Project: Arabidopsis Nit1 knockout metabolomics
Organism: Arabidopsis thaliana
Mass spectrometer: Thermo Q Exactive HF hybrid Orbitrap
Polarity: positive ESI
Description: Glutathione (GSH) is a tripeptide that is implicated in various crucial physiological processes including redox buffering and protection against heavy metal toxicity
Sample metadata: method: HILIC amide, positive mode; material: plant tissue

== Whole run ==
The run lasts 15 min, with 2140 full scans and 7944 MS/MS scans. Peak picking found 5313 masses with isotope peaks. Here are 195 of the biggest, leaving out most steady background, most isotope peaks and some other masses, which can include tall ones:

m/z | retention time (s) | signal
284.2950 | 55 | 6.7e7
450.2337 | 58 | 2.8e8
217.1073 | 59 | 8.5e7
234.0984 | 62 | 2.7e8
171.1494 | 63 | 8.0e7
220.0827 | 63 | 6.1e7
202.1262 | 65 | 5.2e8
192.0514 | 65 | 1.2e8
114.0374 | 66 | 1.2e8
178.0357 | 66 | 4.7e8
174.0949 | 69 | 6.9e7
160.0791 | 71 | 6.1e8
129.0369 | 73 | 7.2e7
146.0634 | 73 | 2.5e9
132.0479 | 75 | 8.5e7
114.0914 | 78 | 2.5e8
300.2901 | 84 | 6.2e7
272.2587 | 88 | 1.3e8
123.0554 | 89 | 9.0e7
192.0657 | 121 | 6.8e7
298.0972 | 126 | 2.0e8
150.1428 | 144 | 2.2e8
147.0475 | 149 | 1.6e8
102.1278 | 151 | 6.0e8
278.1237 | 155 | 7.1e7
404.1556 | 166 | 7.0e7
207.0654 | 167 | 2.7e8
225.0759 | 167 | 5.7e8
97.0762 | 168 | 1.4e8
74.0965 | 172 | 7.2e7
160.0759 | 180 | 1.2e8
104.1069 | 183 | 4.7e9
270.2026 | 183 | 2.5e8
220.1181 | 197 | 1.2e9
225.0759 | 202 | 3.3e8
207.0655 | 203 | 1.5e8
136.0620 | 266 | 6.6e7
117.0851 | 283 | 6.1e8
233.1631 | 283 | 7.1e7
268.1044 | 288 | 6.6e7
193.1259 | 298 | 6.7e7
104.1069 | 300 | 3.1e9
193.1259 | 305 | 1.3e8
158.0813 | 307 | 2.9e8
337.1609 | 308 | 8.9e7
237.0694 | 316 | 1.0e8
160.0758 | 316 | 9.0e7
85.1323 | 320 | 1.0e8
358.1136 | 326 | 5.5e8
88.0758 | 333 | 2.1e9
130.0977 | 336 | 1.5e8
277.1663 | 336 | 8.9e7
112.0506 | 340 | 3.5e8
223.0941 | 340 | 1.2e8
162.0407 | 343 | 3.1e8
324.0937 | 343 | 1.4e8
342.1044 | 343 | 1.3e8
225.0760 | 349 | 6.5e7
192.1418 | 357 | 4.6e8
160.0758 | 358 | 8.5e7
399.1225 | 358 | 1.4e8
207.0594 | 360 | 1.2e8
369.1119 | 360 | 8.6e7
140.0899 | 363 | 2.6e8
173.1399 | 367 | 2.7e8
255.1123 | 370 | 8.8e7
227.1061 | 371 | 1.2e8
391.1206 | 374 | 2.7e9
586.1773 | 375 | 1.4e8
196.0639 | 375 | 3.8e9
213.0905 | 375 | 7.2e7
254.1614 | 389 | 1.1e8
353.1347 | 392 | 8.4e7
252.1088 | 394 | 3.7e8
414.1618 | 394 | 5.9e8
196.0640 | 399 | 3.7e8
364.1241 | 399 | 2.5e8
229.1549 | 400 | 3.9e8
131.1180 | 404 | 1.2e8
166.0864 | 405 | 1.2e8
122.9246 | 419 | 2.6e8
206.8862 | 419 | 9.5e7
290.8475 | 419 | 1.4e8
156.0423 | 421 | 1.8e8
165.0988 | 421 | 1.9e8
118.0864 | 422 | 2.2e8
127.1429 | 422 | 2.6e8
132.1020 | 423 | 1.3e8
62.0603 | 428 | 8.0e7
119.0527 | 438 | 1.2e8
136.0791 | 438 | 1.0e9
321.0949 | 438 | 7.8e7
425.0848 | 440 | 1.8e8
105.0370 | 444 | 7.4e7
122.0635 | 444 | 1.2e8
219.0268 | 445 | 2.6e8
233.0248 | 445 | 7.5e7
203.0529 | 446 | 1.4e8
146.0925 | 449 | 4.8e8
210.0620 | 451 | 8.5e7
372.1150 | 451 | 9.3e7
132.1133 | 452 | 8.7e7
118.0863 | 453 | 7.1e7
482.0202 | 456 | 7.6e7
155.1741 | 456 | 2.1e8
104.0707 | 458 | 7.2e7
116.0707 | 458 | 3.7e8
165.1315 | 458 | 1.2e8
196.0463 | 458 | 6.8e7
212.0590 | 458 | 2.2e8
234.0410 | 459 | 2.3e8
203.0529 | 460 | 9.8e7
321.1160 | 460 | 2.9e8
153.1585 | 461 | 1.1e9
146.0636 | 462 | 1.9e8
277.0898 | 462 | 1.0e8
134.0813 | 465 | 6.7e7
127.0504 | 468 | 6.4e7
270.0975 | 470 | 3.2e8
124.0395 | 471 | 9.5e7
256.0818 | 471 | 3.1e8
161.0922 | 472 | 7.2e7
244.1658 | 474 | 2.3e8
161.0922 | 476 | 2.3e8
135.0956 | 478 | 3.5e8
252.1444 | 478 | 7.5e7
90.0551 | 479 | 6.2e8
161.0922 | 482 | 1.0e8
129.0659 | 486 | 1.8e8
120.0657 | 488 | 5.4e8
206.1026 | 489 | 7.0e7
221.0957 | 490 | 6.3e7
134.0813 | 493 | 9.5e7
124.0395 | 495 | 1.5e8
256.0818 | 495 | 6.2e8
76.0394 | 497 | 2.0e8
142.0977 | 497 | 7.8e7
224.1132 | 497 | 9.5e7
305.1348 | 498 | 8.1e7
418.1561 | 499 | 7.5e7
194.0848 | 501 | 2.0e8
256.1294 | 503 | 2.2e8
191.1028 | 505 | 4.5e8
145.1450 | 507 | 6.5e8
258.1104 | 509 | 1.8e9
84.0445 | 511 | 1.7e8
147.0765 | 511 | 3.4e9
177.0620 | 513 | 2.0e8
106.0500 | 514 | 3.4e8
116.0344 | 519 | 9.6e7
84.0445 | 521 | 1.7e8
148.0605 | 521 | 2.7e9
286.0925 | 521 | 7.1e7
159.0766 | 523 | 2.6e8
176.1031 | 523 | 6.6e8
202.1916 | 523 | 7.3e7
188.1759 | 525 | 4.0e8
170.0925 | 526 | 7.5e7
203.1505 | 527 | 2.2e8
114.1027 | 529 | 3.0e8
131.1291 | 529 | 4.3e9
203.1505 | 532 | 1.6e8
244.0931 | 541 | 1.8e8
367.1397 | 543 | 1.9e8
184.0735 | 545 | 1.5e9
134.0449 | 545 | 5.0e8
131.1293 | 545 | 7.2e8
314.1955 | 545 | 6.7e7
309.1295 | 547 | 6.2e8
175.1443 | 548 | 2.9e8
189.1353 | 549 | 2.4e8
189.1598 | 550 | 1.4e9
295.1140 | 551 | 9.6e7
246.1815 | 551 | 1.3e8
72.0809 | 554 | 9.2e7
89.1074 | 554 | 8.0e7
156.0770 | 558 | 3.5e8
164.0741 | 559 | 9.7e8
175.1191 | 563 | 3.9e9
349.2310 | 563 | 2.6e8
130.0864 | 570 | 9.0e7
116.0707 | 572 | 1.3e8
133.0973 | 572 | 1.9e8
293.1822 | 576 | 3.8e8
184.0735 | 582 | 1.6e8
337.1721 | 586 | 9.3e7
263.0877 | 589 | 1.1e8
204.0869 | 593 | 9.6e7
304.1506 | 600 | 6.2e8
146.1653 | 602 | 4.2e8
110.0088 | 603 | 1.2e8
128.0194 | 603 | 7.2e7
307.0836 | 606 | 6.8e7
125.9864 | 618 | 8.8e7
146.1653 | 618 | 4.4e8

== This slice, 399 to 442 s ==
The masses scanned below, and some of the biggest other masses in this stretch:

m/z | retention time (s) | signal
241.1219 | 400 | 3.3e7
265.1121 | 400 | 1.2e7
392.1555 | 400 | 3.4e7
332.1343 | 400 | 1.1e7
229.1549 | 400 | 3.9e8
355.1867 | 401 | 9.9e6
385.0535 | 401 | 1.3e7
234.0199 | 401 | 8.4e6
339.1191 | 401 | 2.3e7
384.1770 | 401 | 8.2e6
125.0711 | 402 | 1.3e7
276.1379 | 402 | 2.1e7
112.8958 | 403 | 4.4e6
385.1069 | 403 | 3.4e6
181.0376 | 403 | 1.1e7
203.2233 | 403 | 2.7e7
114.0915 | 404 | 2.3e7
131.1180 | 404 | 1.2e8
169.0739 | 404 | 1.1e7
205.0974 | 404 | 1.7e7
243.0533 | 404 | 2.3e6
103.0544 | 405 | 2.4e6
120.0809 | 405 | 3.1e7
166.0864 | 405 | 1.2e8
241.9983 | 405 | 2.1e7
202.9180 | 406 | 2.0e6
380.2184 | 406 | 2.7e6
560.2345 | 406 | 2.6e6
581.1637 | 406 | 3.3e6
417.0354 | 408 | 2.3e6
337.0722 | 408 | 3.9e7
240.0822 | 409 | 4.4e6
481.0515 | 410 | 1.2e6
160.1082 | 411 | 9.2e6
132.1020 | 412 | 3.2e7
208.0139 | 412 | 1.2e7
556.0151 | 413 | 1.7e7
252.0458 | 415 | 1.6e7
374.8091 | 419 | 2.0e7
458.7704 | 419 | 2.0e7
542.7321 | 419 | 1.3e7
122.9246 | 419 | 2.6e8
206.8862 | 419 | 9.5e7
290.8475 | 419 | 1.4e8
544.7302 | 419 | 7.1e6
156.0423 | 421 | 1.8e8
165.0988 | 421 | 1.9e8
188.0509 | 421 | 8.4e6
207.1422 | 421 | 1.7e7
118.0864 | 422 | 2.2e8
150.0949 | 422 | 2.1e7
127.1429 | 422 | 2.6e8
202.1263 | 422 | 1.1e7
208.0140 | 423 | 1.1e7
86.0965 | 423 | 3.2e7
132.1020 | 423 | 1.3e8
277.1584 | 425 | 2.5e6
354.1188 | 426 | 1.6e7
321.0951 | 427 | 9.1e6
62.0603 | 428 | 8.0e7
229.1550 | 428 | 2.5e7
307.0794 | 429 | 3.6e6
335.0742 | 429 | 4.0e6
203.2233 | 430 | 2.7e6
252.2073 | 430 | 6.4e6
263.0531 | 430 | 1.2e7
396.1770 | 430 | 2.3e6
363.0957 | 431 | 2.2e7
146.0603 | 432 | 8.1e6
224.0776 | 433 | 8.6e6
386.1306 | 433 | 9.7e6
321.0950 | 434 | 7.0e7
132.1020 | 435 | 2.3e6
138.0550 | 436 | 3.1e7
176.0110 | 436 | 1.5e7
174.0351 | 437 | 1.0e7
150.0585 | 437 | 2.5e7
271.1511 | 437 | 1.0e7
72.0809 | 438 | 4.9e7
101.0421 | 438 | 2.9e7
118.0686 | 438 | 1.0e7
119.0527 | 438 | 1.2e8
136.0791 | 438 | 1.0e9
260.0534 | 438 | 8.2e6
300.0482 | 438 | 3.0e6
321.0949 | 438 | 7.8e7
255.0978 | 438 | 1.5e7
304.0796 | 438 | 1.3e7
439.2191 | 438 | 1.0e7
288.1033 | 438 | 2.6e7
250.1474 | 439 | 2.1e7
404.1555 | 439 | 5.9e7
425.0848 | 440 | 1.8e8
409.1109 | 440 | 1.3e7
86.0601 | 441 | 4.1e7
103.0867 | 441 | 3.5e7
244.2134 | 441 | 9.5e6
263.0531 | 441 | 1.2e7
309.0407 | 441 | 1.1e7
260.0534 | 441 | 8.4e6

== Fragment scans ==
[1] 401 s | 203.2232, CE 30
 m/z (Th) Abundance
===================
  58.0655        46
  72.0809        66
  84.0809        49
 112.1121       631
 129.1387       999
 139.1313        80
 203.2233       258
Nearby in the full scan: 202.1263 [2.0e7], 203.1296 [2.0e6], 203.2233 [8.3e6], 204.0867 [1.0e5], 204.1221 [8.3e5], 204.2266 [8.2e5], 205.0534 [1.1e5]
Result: Likely formula C10H26N4 ([M+H]+, ion C10H27N4+). Estimated probability 0.98. Likely class: Organonitrogen compounds.
Peak assignments: 203.2233 C10H27N4+ (precursor) | 129.1387 C7H17N2+ (loss of C3H10N2) | 84.0809 C5H10N+ | 72.0809 C4H10N+ (loss of C6H17N3) | 58.0655 C3H8N+ (loss of C7H19N3)

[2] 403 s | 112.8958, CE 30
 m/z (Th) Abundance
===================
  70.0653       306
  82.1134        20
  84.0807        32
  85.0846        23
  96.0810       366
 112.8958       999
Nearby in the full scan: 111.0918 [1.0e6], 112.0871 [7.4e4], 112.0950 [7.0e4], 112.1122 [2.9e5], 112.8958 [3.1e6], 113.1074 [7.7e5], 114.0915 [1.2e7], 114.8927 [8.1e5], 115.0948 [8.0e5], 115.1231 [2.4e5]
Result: Unknown.

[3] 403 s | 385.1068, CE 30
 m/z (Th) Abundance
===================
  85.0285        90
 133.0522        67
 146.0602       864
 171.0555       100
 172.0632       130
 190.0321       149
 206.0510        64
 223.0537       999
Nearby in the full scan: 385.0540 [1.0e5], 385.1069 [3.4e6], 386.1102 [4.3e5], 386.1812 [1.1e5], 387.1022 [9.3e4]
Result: Tentatively OCC1OC(SC(Cc2c[nH]c3cccc(O)c23)=NO)C(O)C(O)C1O or a related isomer (C16H20N2O7S, [M+H]+). Estimated probability 0.52.
Peak assignments: 223.0537 C10H11N2O2S+ (loss of C6H10O5) | 190.0321 C10H8NOS+ (loss of C6H13NO6) | 172.0632 C10H8N2O+• | 171.0555 C10H7N2O+ | 146.0602 C9H8NO+ | 85.0285 C4H5O2+
Ranked candidates for C16H20N2O7S [M+H]+: OCC1OC(SC(Cc2c[nH]c3cccc(O)c23)=NO)C(O)C(O)C1O, p=41% | OCC1OC(SC(Cc2c[nH]c3ccc(O)cc23)=NO)C(O)C(O)C1O (in silico), p=6% | none of these, p=53%

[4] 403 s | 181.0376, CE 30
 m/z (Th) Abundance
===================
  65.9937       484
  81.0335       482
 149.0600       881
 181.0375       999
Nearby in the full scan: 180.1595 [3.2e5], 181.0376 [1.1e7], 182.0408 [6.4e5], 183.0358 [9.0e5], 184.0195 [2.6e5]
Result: Composition C6H10KN2O2+; not identified further. This ion alone may not settle the call.

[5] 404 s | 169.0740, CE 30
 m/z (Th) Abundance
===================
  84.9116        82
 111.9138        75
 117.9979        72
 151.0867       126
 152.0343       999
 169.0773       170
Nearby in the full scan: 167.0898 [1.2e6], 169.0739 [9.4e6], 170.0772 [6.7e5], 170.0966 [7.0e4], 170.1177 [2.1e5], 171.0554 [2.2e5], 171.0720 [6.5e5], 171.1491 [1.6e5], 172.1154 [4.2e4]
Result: Composition C6H14KN2O+; not identified further. This ion alone may not settle the call.

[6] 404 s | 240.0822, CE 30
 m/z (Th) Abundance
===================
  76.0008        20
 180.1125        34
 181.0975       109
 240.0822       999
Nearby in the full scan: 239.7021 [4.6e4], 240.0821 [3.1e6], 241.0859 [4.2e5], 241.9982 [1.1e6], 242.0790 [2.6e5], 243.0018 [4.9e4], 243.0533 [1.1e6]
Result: Composition C10H19KNOS+; not identified further. This ion alone may not settle the call.

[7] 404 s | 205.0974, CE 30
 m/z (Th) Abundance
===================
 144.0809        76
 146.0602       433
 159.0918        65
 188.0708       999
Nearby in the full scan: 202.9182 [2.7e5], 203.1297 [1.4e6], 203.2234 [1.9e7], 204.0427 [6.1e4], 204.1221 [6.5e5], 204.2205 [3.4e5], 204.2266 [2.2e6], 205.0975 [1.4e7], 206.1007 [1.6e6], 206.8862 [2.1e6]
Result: [M+H]+, C11H12N2O2, NC(Cc1c[nH]c2ccccc12)C(=O)O, Tryptophan [level 2] Alternative with the same formula: O=C(O)CNCc1c[nH]c2ccccc12.
Peak assignments: 188.0708 C11H10NO2+ (loss of NH3) | 159.0918 C10H11N2+ (loss of CH2O2) | 146.0602 C9H8NO+ (loss of C2H5NO) | 144.0809 C10H10N+ (loss of CH3NO2)

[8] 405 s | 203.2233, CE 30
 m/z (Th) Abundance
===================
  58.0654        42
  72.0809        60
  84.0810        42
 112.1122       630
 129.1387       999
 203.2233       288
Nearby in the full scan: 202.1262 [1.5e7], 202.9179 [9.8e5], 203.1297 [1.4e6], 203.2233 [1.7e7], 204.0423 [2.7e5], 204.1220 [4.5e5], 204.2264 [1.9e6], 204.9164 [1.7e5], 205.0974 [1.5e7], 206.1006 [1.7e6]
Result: Likely formula C10H26N4 ([M+H]+, ion C10H27N4+). Estimated probability 0.99.
Peak assignments: 203.2233 C10H27N4+ (precursor) | 129.1387 C7H17N2+ (loss of C3H10N2) | 84.0810 C5H10N+ | 72.0809 C4H10N+ (loss of C6H17N3) | 58.0654 C3H8N+ (loss of C7H19N3)

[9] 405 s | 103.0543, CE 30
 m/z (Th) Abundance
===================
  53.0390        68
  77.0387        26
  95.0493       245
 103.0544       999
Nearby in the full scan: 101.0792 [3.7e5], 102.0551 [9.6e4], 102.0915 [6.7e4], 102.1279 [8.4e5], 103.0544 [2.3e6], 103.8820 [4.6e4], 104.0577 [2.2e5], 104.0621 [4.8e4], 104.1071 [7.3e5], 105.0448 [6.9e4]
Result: Composition C8H7+; not identified further. Possibly formed in the source.

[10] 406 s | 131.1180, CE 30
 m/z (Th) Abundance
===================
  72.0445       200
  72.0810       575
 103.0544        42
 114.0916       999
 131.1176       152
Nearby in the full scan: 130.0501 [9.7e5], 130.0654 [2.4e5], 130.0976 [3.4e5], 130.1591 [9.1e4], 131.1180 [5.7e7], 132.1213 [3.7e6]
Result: N-acetylputrescine, CC(=O)NCCCCN; C6H14N2O, [M+H]+. No standard was run. Estimated probability 1.00. Likely class: Carboximidic acids and derivatives.
Peak assignments: 131.1176 C6H15N2O+ (precursor) | 114.0916 C6H12NO+ (loss of NH3) | 72.0810 C4H10N+ (loss of C2H5NO) | 72.0445 C3H6NO+ (loss of C3H9N)
Ranked candidates for C6H14N2O [M+H]+: N-acetylputrescine, CC(=O)NCCCCN, p=100% | none of these, p=0%

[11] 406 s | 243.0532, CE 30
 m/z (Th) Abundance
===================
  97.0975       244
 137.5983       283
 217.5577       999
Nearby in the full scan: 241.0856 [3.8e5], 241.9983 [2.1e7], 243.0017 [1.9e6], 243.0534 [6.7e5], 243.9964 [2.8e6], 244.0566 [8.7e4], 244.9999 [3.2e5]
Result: Comes out with scan 7, and together they fit one molecule, C11H12N2O2, as [M+H]+ there and [M+K]+ here. The ion is then C11H12KN2O2+.

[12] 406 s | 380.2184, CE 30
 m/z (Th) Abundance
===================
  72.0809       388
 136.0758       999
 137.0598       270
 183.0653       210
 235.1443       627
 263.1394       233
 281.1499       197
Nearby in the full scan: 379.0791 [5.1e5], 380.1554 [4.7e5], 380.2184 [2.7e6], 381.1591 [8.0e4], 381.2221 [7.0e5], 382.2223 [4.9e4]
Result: Tentatively Val-tyr-val, CC(C)C(N)C(=O)NC(Cc1ccc(O)cc1)C(=O)NC(C(=O)O)C(C)C or a related isomer (C19H29N3O5, [M+H]+). Estimated probability 0.60.
Peak assignments: 281.1499 C14H21N2O4+ (loss of C5H9NO) | 263.1394 C14H19N2O3+ (loss of C5H11NO2) | 235.1443 C13H19N2O2+ (loss of C6H11NO3) | 183.0653 C9H11O4+ (loss of C10H19N3O) | 137.0598 C8H9O2+ | 136.0758 C8H10NO+ | 72.0809 C4H10N+

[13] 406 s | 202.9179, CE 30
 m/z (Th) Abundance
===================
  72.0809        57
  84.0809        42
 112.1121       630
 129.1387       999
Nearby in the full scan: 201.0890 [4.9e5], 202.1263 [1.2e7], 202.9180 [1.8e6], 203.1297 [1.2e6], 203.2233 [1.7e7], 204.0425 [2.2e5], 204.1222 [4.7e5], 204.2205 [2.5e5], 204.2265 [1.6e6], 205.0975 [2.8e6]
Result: Unknown. The spectrum may be mixed.

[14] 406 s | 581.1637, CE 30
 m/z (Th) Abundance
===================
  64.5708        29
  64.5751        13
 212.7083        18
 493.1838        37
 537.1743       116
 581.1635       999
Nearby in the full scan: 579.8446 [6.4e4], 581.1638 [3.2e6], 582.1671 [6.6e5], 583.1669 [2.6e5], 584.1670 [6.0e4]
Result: Likely formula C25H34O13 ([M+K]+, ion C25H34KO13+). This ion alone may not settle the call. Estimated probability 0.92.
Peak assignments: 581.1635 C25H34KO13+ (precursor) | 537.1743 C24H34KO11+ (loss of CO2) | 493.1838 C23H34KO9+ (loss of C2O4)

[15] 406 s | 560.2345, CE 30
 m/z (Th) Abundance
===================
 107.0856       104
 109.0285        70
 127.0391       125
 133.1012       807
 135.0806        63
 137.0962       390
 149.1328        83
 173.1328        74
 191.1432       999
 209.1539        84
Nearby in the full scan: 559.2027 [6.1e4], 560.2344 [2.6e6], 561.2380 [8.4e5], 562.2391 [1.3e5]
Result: Elutes with scan 14, and together they fit one molecule, C25H34O13, as [M+K]+ there and [M+NH4]+ here. So this ion is probably C25H38NO13+.
Peak assignments: 209.1539 C13H21O2+ | 191.1432 C13H19O+ | 173.1328 C13H17+ | 149.1328 C11H17+ | 137.0962 C9H13O+ | 135.0806 C9H11O+ | 133.1012 C10H13+ | 127.0391 C6H7O3+ | 109.0285 C6H5O2+ | 107.0856 C8H11+
Ranked candidates for C25H34O13 [M+NH4]+: CC1=CC(=O)CC(C)(C)C1C=CC(C)OC1OC(COC(=O)CC(=O)O)C(O)C(OC(=O)CC(=O)O)C1O (in silico), p=11% | none of these, p=89%

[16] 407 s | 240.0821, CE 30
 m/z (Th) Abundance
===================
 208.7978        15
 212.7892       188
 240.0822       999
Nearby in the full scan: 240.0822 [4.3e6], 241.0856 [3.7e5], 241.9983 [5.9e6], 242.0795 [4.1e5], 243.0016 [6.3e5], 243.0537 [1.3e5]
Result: Composition C10H19KNOS+; not identified further. This ion alone may not settle the call.

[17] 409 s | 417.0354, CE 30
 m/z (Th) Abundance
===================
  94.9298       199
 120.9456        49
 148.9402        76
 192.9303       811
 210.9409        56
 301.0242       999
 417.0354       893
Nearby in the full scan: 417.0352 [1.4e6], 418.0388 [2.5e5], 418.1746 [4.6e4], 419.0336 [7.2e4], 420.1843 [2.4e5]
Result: Reads as inorganic or metal-containing ion. Estimated probability 0.80.

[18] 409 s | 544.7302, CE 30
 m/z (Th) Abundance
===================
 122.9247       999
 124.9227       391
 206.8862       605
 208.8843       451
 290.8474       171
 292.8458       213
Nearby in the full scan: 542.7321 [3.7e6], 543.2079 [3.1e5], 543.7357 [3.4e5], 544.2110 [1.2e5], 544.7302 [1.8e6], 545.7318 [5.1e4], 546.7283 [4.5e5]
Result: Reads as inorganic or metal-containing ion. Estimated probability 0.80.

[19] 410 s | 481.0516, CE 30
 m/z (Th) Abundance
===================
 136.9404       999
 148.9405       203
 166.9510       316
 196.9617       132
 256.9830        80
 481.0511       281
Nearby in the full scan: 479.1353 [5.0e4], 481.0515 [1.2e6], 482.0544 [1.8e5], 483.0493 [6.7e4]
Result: Reads as inorganic or metal-containing ion. Estimated probability 0.65.

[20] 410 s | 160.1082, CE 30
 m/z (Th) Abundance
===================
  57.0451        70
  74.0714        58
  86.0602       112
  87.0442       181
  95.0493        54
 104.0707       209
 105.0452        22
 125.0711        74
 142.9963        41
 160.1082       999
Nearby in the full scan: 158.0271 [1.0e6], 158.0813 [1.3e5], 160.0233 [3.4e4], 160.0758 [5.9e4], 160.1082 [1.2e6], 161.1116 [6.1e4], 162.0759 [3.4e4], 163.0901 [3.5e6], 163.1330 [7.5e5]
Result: [M+H]+ of C6H13N3O2, probably 4-[(N'-methylcarbamimidoyl)amino]butanoic acid, CN=C(N)NCCCC(=O)O. Estimated probability 0.74.
Peak assignments: 160.1082 C6H14N3O2+ (precursor) | 125.0711 C6H9N2O+ (loss of H2O + NH3) | 104.0707 C4H10NO2+ (loss of C2H4N2) | 87.0442 C4H7O2+ (loss of C2H7N3) | 86.0602 C4H8NO+ (loss of C2H6N2O) | 57.0451 C2H5N2+ (loss of C4H9NO2)
Ranked candidates for C6H13N3O2 [M+H]+: 4-[(N'-methylcarbamimidoyl)amino]butanoic acid, CN=C(N)NCCCC(=O)O, p=74% | none of these, p=26%

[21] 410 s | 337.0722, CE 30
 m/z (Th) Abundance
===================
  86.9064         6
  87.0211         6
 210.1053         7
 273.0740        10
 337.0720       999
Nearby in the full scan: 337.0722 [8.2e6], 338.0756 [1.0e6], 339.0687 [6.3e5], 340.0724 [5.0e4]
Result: Composition C11H22KO7S+; not identified further. This ion alone may not settle the call.

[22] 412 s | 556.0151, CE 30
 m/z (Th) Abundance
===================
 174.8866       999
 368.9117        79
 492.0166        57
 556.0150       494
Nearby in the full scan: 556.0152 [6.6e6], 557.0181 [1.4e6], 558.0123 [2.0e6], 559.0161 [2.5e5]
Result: Reads as inorganic or metal-containing ion. Estimated probability 0.80.

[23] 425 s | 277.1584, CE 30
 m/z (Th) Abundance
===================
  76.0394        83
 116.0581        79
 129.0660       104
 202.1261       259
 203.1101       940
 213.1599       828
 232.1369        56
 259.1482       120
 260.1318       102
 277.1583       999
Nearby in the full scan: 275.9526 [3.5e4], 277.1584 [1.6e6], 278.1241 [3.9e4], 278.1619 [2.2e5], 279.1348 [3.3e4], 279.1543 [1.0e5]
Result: Likely formula C12H24N2O3S ([M+H]+, ion C12H25N2O3S+). Estimated probability 0.95. Likely class: Carboxylic acids and derivatives.
Peak assignments: 277.1583 C12H25N2O3S+ (precursor) | 260.1318 C12H22NO3S+ (loss of NH3) | 259.1482 C12H23N2O2S+ (loss of H2O) | 232.1369 C11H22NO2S+ (loss of CH3NO) | 213.1599 C11H21N2O2+ (loss of CH4OS) | 203.1101 C10H19O2S+ (loss of C2H6N2O) | 202.1261 C10H20NOS+ (loss of C2H5NO2) | 129.0660 C5H9N2O2+ (loss of C7H16OS) | 76.0394 C2H6NO2+

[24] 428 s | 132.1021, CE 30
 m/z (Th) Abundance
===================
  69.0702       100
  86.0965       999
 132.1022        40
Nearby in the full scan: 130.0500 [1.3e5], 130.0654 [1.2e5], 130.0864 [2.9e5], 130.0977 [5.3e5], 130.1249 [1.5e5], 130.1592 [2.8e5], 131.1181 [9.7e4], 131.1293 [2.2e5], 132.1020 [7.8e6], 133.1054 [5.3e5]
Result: Likely formula C6H13NO2 ([M+H]+, ion C6H14NO2+). Estimated probability 0.84.
Peak assignments: 132.1022 C6H14NO2+ (precursor) | 86.0965 C5H12N+ (loss of CH2O2) | 69.0702 C5H9+ (loss of CH5NO2)

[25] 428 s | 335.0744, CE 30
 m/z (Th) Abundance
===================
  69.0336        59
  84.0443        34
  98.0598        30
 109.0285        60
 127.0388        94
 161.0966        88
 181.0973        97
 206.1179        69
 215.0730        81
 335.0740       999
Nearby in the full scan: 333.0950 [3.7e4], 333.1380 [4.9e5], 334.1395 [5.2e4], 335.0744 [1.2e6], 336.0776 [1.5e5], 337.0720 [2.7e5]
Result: Fragments with one fitting formula: 127.0388 C6H7O3+, 109.0285 C6H5O2+, 98.0598 C5H8NO+, 84.0443 C4H6NO+, 69.0336 C4H5O+.

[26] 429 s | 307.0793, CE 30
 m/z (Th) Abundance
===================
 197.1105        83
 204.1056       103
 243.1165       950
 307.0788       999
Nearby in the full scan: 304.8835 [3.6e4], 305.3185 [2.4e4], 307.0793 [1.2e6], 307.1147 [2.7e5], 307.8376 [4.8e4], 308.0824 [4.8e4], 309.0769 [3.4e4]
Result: Candidate ion formulas, none certain: C19H15O2S+ 0.11.

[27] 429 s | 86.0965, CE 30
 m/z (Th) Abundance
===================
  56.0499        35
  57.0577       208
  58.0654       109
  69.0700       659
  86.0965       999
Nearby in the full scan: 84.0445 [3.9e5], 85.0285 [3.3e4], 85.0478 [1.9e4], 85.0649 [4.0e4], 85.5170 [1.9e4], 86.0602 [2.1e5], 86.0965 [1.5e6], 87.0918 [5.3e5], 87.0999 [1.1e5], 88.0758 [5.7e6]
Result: Appears at about the same time as scan 24, whose fragments include this mass, so it may be a piece formed before the scan. Going by this scan only: Likely formula C5H11N ([M+H]+, ion C5H12N+). Estimated probability 0.82.
Peak assignments: 86.0965 C5H12N+ (precursor) | 69.0700 C5H9+ (loss of NH3) | 58.0654 C3H8N+ (loss of C2H4) | 56.0499 C3H6N+ (loss of C2H6)

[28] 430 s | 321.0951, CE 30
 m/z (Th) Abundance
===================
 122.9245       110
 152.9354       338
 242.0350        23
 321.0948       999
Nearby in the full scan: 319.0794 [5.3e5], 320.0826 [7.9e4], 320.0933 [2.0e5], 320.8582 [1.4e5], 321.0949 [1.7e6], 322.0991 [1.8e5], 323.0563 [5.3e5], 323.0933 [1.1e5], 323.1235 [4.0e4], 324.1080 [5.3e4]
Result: Composition C11H22KO8+; not identified further. This ion alone may not settle the call.

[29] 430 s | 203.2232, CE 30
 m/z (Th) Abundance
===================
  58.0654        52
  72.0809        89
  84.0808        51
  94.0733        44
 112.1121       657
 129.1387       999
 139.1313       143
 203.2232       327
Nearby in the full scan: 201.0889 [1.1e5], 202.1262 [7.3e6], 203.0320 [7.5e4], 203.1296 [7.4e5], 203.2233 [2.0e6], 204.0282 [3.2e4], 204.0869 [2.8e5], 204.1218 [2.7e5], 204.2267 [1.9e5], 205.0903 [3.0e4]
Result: Likely formula C10H26N4 ([M+H]+, ion C10H27N4+). Estimated probability 0.97.
Peak assignments: 203.2232 C10H27N4+ (precursor) | 129.1387 C7H17N2+ (loss of C3H10N2) | 84.0808 C5H10N+ | 72.0809 C4H10N+ (loss of C6H17N3) | 58.0654 C3H8N+ (loss of C7H19N3)

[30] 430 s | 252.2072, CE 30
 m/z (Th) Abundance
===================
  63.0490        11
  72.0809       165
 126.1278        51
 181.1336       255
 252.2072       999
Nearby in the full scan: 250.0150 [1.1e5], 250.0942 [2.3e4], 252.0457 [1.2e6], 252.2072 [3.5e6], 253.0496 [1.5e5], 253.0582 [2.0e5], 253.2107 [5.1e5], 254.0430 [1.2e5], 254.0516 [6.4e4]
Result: Likely formula C14H25N3O ([M+H]+, ion C14H26N3O+). Estimated probability 0.88.
Peak assignments: 252.2072 C14H26N3O+ (precursor) | 181.1336 C10H17N2O+ (loss of C4H9N) | 126.1278 C8H16N+ (loss of C6H10N2O) | 72.0809 C4H10N+ (loss of C10H16N2O)

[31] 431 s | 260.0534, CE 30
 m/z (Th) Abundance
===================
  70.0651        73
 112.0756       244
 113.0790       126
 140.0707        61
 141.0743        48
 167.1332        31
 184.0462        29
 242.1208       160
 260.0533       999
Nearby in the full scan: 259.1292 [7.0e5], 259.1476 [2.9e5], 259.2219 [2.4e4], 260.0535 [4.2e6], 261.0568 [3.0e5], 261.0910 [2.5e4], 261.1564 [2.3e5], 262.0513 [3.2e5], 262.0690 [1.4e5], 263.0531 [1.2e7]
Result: Composition C11H11NNaO5+; not identified further. This ion alone may not settle the call.

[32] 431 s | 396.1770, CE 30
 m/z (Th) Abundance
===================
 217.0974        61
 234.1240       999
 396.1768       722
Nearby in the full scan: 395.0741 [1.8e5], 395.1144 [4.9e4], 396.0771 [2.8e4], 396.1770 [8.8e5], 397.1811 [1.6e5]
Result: Likely formula C18H25N3O7 ([M+H]+, ion C18H26N3O7+). Estimated probability 0.96.
Peak assignments: 396.1768 C18H26N3O7+ (precursor) | 234.1240 C12H16N3O2+ (loss of C6H10O5) | 217.0974 C12H13N2O2+ (loss of C6H13NO5)

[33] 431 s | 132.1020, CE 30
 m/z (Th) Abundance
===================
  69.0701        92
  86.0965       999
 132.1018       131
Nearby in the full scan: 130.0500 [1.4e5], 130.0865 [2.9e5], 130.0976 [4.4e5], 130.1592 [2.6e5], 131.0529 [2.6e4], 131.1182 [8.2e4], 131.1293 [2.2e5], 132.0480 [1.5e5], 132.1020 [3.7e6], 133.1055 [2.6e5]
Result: Tentatively Isoleucine, CCC(C)C(N)C(=O)O or a related isomer (C6H13NO2, [M+H]+). Estimated probability 0.53. Likely class: Carboxylic acids and derivatives.
Peak assignments: 132.1018 C6H14NO2+ (precursor) | 86.0965 C5H12N+ (loss of CH2O2) | 69.0701 C5H9+ (loss of CH5NO2)

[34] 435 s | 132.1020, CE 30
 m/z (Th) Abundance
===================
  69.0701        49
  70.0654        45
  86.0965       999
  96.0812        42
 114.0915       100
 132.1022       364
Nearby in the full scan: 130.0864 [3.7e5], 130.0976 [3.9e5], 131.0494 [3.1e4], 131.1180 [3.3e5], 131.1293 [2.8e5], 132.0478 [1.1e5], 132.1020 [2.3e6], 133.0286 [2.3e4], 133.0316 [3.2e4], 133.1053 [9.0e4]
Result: Tentatively Isoleucine, CCC(C)C(N)C(=O)O or a related isomer (C6H13NO2, [M+H]+). Estimated probability 0.52.
Peak assignments: 132.1022 C6H14NO2+ (precursor) | 114.0915 C6H12NO+ (loss of H2O) | 96.0812 C6H10N+ (loss of 2 H2O) | 86.0965 C5H12N+ (loss of CH2O2) | 70.0654 C4H8N+ (loss of C2H6O2) | 69.0701 C5H9+ (loss of CH5NO2)

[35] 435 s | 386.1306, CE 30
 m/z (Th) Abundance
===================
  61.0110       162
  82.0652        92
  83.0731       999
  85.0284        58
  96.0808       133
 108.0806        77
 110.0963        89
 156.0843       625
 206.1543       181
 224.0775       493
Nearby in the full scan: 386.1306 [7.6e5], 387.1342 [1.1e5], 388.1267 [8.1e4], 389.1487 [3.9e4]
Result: Likely formula C14H27NO7S2 ([M+H]+, ion C14H28NO7S2+). Estimated probability 0.83.
Peak assignments: 224.0775 C8H18NO2S2+ (loss of C6H10O5) | 206.1543 C13H20NO+ | 156.0843 C8H14NS+ | 110.0963 C7H12N+ | 108.0806 C7H10N+ | 96.0808 C6H10N+ | 85.0284 C4H5O2+ | 82.0652 C5H8N+ | 61.0110 C2H5S+
Ranked candidates for C14H27NO7S2 [M+H]+: CS(=O)CCCCCCC(=NO)SC1OC(CO)C(O)C(O)C1O, p=16% | CSCCCCCCC(=NO)S(=O)C1OC(CO)C(O)C(O)C1O (in silico), p=4% | none of these, p=80%

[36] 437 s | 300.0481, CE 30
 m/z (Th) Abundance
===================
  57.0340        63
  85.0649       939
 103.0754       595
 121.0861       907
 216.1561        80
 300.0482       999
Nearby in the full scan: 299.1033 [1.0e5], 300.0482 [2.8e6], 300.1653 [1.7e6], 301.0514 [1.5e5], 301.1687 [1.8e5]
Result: Formula only (level 4): ion C8H15NO9P+; adduct uncertain.
Peak assignments: 300.0482 C8H15NO9P+ (precursor) | 121.0861 C5H13O3+ (loss of C3H2NO6P) | 103.0754 C5H11O2+ (loss of C3H4NO7P) | 85.0649 C5H9O+ | 57.0340 C3H5O+

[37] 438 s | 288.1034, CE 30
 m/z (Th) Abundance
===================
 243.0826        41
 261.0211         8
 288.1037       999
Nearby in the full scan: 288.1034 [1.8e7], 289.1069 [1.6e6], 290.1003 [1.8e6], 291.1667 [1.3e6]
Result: Likely formula C11H23NO3S ([M+K]+, ion C11H23KNO3S+). Estimated probability 0.93. Likely class: Carboxylic acids and derivatives. This ion alone may not settle the call.
Peak assignments: 288.1037 C11H23KNO3S+ (precursor) | 243.0826 C10H20KO2S+ (loss of CH3NO)

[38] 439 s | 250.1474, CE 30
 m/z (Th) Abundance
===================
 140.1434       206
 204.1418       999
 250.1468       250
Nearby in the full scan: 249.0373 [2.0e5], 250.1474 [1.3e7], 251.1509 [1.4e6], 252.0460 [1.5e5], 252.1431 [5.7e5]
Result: Elutes with scan 37, and the two masses fit one molecule, C11H23NO3S, as [M+K]+ there and [M+H]+ here. Tentatively (9-amino-9-carboxynonyl)-methyl-oxidosulfanium, C[S+]([O-])CCCCCCCCC(N)C(=O)O (C11H23NO3S, [M+H]+). Estimated probability 0.51.
Peak assignments: 250.1468 C11H24NO3S+ (precursor) | 204.1418 C10H22NOS+ (loss of CH2O2) | 140.1434 C9H18N+ (loss of C2H6O3S)
Ranked candidates for C11H23NO3S [M+H]+: (9-amino-9-carboxynonyl)-methyl-oxidosulfanium, C[S+]([O-])CCCCCCCCC(N)C(=O)O, p=51% | N-hydroxyhexahomomethionine, CSCCCCCCCCC(NO)C(=O)O, p=3% | none of these, p=46%

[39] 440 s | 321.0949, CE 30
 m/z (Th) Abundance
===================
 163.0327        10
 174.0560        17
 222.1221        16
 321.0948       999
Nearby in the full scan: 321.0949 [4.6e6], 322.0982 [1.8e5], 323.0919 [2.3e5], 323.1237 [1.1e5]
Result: Tentative composition C11H22KO8+. This ion alone may not settle the call.

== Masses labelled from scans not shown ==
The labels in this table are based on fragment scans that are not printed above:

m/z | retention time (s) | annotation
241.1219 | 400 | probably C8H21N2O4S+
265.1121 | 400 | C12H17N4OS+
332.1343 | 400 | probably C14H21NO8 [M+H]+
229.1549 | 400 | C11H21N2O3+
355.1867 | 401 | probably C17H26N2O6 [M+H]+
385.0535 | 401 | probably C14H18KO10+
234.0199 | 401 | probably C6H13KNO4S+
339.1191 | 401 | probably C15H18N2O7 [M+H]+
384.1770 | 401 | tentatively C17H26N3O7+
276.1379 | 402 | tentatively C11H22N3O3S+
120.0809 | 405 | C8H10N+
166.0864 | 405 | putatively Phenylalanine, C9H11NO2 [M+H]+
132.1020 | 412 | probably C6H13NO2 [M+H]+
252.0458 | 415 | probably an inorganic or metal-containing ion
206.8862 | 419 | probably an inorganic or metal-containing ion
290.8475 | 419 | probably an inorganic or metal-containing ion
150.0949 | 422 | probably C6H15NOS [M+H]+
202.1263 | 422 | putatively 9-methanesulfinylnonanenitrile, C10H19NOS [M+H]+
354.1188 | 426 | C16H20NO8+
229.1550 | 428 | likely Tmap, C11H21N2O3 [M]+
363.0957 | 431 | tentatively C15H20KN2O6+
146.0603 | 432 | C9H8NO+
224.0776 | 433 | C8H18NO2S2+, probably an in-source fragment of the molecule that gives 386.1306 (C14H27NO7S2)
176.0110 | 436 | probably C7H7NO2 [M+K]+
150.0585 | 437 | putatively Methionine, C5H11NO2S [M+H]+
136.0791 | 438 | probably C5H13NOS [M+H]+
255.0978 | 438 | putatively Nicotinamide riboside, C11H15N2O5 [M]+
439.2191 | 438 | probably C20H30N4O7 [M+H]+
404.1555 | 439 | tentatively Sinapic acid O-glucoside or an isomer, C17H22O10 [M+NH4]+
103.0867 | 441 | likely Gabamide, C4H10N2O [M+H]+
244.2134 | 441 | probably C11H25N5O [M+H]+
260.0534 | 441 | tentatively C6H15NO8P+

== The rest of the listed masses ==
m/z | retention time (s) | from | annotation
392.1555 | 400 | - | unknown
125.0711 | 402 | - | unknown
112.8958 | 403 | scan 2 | unknown
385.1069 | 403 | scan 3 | tentatively OCC1OC(SC(Cc2c[nH]c3cccc(O)c23)=NO)C(O)C(O)C1O or an isomer, C16H20N2O7S [M+H]+
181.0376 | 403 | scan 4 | probably C6H10KN2O2+
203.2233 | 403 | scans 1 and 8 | probably C10H26N4 [M+H]+
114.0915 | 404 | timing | probably [M+H-NH3]+ of the molecule that gives 131.1180 (N-acetylputrescine)
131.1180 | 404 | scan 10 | N-acetylputrescine, C6H14N2O [M+H]+
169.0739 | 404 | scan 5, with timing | probably [M+K]+ of the molecule that gives 131.1180 (N-acetylputrescine)
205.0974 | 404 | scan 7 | putatively Tryptophan or an isomer, C11H12N2O2 [M+H]+
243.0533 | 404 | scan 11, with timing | probably [M+K]+ of the molecule that gives 205.0974 (putatively Tryptophan or an isomer)
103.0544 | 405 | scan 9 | probably C8H7+
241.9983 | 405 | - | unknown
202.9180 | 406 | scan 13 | unknown
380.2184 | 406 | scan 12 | tentatively Val-tyr-val or an isomer, C19H29N3O5 [M+H]+
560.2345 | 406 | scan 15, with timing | probably [M+NH4]+ of the molecule that gives 581.1637 (C25H34O13)
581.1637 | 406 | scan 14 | probably C25H34O13 [M+K]+
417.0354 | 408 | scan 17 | probably an inorganic or metal-containing ion
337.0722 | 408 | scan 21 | probably C11H22KO7S+
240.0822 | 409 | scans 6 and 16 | probably C10H19KNOS+
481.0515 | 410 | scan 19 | probably an inorganic or metal-containing ion
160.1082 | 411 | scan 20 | likely 4-[(N'-methylcarbamimidoyl)amino]butanoic acid, C6H13N3O2 [M+H]+
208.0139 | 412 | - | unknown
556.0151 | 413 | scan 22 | probably an inorganic or metal-containing ion
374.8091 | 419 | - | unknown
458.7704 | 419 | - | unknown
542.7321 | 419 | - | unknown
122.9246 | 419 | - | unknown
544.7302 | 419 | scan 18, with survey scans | probably an isotope peak of 542.7321
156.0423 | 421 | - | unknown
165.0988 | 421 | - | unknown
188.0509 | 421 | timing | probably [M+K]+ of the molecule that gives 150.0949 (C6H15NOS)
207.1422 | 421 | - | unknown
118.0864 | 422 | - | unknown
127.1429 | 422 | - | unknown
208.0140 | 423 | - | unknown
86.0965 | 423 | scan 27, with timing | C5H12N+, probably an in-source fragment of the molecule that gives 132.1020 (tentatively Isoleucine or an isomer)
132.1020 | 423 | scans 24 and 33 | tentatively Isoleucine or an isomer, C6H13NO2 [M+H]+
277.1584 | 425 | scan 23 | probably C12H24N2O3S [M+H]+
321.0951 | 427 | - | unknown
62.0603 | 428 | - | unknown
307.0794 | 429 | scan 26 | unknown
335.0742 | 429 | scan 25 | unknown
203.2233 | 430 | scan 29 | probably C10H26N4 [M+H]+
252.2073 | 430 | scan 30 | probably C14H25N3O [M+H]+
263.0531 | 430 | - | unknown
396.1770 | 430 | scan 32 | probably C18H25N3O7 [M+H]+
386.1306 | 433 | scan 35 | probably C14H27NO7S2 [M+H]+
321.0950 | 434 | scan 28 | probably C11H22KO8+
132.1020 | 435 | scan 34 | tentatively Isoleucine or an isomer, C6H13NO2 [M+H]+
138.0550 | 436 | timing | probably [M+H]+ of the molecule that gives 176.0110 (C7H7NO2)
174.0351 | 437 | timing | probably [M+K]+ of the molecule that gives 136.0791 (C5H13NOS)
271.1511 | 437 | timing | probably [2M+H]+ of the molecule that gives 136.0791 (C5H13NOS)
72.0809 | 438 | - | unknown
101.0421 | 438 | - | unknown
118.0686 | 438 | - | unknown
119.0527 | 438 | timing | probably [M+H-NH3]+ of the molecule that gives 136.0791 (C5H13NOS)
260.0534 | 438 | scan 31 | probably C11H11NNaO5+
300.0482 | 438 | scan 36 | C8H15NO9P+
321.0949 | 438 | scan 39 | tentatively C11H22KO8+
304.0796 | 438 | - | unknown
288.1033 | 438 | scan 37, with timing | probably [M+K]+ of the molecule that gives 250.1474 (C11H23NO3S)
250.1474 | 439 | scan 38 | tentatively (9-amino-9-carboxynonyl)-methyl-oxidosulfanium, C11H23NO3S [M+H]+
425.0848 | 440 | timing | probably [M+K]+ of the molecule that gives 404.1555 (tentatively Sinapic acid O-glucoside or an isomer)
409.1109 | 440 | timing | probably [M+Na]+ of the molecule that gives 404.1555 (tentatively Sinapic acid O-glucoside or an isomer)
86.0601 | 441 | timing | probably [M+H-NH3]+ of the molecule that gives 103.0867 (likely Gabamide)
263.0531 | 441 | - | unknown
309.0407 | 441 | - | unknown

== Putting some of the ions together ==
- At 404 s, 3 masses probably come from one molecule, N-acetylputrescine (C6H14N2O): 131.1180 [M+H]+, 169.0739 [M+K]+ and 114.0915 [M+H-NH3]+.
- At 404 s, 2 masses probably come from one molecule, putatively Tryptophan or an isomer (C11H12N2O2): 205.0974 [M+H]+ and 243.0533 [M+K]+.
- At 406 s, 2 masses probably come from one molecule, C25H34O13: 581.1637 [M+K]+ and 560.2345 [M+NH4]+.
- At 422 s, 2 masses probably come from one molecule, C6H15NOS: 150.0949 [M+H]+ and 188.0509 [M+K]+.
- At 423 s, 2 masses probably come from one molecule, tentatively Isoleucine or an isomer (C6H13NO2): 132.1020 [M+H]+ and 86.0965 fragment.
- At 433 s, 2 masses probably come from one molecule, C14H27NO7S2: 386.1306 [M+H]+ and 224.0776 fragment.
- At 436 s, 2 masses probably come from one molecule, C7H7NO2: 176.0110 [M+K]+ and 138.0550 [M+H]+.
- At 438 s, 4 masses probably come from one molecule, C5H13NOS: 136.0791 [M+H]+, 174.0351 [M+K]+, 271.1511 [2M+H]+ and 119.0527 [M+H-NH3]+.
- At 439 s, 2 masses probably come from one molecule, tentatively (9-amino-9-carboxynonyl)-methyl-oxidosulfanium (C11H23NO3S): 250.1474 [M+H]+ and 288.1033 [M+K]+.
- At 439 s, 3 masses probably come from one molecule, tentatively Sinapic acid O-glucoside or an isomer (C17H22O10): 404.1555 [M+NH4]+, 409.1109 [M+Na]+ and 425.0848 [M+K]+.
- At 441 s, 2 masses probably come from one molecule, likely Gabamide (C4H10N2O): 103.0867 [M+H]+ and 86.0601 [M+H-NH3]+.